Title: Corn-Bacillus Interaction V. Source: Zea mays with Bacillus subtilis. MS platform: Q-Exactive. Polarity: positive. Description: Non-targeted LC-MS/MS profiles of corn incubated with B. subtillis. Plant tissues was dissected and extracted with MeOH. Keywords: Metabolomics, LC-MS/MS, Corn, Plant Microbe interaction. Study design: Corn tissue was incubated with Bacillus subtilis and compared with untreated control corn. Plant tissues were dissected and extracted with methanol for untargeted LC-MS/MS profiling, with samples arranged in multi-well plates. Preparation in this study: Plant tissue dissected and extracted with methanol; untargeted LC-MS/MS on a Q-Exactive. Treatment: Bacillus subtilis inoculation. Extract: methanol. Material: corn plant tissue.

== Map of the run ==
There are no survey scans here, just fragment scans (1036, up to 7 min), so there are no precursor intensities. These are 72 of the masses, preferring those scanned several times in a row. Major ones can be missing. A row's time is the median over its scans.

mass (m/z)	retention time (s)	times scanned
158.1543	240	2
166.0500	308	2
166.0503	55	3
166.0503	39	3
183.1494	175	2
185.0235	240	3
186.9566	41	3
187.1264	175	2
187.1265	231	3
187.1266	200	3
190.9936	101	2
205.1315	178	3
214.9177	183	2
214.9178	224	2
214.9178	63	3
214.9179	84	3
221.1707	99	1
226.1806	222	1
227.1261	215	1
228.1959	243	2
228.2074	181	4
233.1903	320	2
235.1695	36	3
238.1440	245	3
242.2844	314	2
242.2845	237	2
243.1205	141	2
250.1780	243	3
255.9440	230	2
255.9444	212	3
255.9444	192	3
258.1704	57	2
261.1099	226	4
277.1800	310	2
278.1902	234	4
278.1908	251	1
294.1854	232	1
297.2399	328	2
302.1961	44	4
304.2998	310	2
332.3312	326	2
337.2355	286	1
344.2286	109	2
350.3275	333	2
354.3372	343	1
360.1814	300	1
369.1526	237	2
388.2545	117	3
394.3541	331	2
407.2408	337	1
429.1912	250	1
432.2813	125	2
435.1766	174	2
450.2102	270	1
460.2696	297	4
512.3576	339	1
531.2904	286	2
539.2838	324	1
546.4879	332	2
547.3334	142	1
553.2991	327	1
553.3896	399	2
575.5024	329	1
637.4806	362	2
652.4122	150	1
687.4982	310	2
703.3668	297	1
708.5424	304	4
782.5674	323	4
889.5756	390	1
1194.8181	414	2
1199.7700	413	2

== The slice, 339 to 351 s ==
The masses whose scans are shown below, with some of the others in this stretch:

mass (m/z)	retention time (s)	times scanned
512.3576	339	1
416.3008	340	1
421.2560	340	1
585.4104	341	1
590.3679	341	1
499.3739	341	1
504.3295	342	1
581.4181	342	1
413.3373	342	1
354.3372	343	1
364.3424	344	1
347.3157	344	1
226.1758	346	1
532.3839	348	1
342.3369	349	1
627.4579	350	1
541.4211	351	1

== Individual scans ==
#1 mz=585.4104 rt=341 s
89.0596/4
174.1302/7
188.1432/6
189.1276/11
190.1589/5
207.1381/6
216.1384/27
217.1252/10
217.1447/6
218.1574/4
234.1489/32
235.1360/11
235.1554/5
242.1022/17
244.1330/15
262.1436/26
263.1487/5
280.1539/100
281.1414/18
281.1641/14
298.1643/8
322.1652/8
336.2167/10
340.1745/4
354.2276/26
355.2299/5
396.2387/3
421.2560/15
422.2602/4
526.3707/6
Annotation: Candidate ion formulas, none certain: C31H57N2O8+ 0.22. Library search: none.

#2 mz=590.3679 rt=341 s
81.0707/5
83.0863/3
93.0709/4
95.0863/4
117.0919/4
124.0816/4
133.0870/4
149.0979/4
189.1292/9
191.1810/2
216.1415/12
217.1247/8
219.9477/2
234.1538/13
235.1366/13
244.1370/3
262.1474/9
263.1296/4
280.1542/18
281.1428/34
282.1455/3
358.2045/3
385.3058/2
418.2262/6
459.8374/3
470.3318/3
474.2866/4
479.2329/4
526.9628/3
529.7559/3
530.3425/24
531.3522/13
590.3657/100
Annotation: No formula scored well. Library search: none.

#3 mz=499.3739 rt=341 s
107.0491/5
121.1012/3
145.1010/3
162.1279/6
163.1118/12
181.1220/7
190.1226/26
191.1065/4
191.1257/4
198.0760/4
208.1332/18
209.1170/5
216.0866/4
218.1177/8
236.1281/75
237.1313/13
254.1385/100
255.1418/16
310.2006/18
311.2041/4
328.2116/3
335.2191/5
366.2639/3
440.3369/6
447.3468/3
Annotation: Best ion formula, uncertain: C27H51N2O6+.
Annotated peaks: 107.0491 C7H7O+; 162.1279 C11H16N+; 163.1118 C11H15O+; 181.1220 C11H17O2+; 190.1226 C12H16NO+; 198.0760 C9H12NO4+; 208.1332 C12H18NO2+; 209.1170 C12H17O3+; 218.1177 C13H16NO2+; 236.1281 C13H18NO3+; 254.1385 C13H20NO4+; 310.2006 C17H28NO4+; 335.2191 C15H31N2O6+; 440.3369 C25H46NO5+ (C2H5NO lost)

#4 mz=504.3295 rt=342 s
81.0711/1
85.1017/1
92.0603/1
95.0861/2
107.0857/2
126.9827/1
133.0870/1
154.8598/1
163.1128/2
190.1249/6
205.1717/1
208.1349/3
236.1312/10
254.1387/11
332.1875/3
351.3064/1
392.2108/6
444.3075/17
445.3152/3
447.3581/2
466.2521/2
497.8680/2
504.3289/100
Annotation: Best ion formula, uncertain: C27H47NNaO6+. This scan alone may not settle the call.
Annotated peaks: 85.1017 C6H13+; 95.0861 C7H11+; 107.0857 C8H11+; 163.1128 C11H15O+; 254.1387 C13H20NO4+; 351.3064 C26H39+; 444.3075 C25H43NNaO4+ (C2H4O2 lost); 445.3152 C25H44NNaO4+•; 504.3289 C27H47NNaO6+ (precursor)

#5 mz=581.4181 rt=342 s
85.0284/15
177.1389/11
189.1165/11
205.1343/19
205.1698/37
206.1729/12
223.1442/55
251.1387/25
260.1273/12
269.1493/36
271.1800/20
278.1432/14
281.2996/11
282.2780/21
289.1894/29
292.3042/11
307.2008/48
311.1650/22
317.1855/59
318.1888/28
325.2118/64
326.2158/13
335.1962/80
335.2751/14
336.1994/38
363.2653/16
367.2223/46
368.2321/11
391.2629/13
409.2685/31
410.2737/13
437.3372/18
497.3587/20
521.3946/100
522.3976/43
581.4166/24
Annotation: Neutral losses: C2H4O2 to 521.3946. No formula scored well. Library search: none.

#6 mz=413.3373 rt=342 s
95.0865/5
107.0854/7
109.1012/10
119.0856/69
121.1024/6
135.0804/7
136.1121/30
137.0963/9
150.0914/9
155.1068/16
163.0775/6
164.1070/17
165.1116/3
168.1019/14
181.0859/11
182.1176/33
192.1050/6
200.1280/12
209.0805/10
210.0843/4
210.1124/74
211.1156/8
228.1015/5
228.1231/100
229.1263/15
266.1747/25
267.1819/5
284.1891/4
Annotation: Best ion formula, uncertain: C23H45N2O4+.
Annotated peaks: 95.0865 C7H11+; 107.0854 C8H11+; 109.1012 C8H13+; 119.0856 C9H11+; 135.0804 C9H11O+; 136.1121 C9H14N+; 137.0963 C9H13O+; 150.0914 C9H12NO+; 155.1068 C9H15O2+; 164.1070 C10H14NO+; 168.1019 C9H14NO2+; 181.0859 C10H13O3+; 182.1176 C10H16NO2+; 200.1280 C10H18NO3+; 209.0805 C11H13O4+; 210.1124 C11H16NO3+; 228.1231 C11H18NO4+

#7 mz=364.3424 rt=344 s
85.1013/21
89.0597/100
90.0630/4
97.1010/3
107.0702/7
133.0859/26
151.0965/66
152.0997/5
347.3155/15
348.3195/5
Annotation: [M+NH4]+ of C20H42O4; a weak lead is 2-[2-(2-tetradecoxyethoxy)ethoxy]ethanol, CCCCCCCCCCCCCCOCCOCCOCCO or something close to it. Class: Organooxygen compounds.
Annotated peaks: 85.1013 C6H13+; 107.0702 C4H11O3+; 151.0965 C6H15O4+; 347.3155 C20H43O4+ (NH3 lost)

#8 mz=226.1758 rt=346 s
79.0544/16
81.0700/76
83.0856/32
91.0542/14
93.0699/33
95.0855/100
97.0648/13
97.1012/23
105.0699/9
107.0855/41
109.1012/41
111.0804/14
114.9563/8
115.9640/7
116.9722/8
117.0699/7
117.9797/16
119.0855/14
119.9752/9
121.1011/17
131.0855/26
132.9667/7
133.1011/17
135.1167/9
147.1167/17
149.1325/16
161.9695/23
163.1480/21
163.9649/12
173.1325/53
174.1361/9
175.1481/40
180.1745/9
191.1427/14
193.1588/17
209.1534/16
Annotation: No formula scored well. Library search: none.

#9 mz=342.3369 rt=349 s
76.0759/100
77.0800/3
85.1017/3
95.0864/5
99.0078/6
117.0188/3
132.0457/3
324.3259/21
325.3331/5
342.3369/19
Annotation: [M+H]+ of C21H43NO2; a weak lead is N-(2-hydroxypropyl)octadecanamide, CCCCCCCCCCCCCCCCCC(=O)NCC(C)O or something close to it. Class: Fatty Acyls.
Annotated peaks: 76.0759 C3H10NO+; 95.0864 C7H11+; 324.3259 C21H42NO+ (H2O lost); 342.3369 C21H44NO2+ (precursor)

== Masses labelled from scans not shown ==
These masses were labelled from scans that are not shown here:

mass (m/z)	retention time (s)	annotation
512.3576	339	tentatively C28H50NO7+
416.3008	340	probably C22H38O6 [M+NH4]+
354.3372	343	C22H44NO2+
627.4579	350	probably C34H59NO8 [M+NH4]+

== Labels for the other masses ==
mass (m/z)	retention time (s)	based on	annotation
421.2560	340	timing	probably [M+Na]+ of the molecule that gives 416.3008 (C22H38O6)
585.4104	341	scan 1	not assigned
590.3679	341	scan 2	not assigned
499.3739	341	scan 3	tentatively C27H51N2O6+
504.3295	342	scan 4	tentatively C27H47NNaO6+
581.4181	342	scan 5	not assigned
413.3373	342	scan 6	tentatively C23H45N2O4+
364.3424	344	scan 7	tentatively 2-[2-(2-tetradecoxyethoxy)ethoxy]ethanol or an isomer, C20H42O4 [M+NH4]+, usually a lab contaminant
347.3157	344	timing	probably [M+H]+ of the molecule that gives 364.3424 (tentatively 2-[2-(2-tetradecoxyethoxy)ethoxy]ethanol or an isomer), usually a lab contaminant
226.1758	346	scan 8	not assigned
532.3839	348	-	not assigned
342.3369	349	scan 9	tentatively N-(2-hydroxypropyl)octadecanamide or an isomer, C21H43NO2 [M+H]+
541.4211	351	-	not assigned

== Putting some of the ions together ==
- At 340 s, 2 masses probably come from one molecule, C22H38O6: 416.3008 [M+NH4]+ and 421.2560 [M+Na]+.
- At 344 s, 2 masses probably come from one molecule, tentatively 2-[2-(2-tetradecoxyethoxy)ethoxy]ethanol or an isomer (C20H42O4), usually a lab contaminant: 364.3424 [M+NH4]+ and 347.3157 [M+H]+.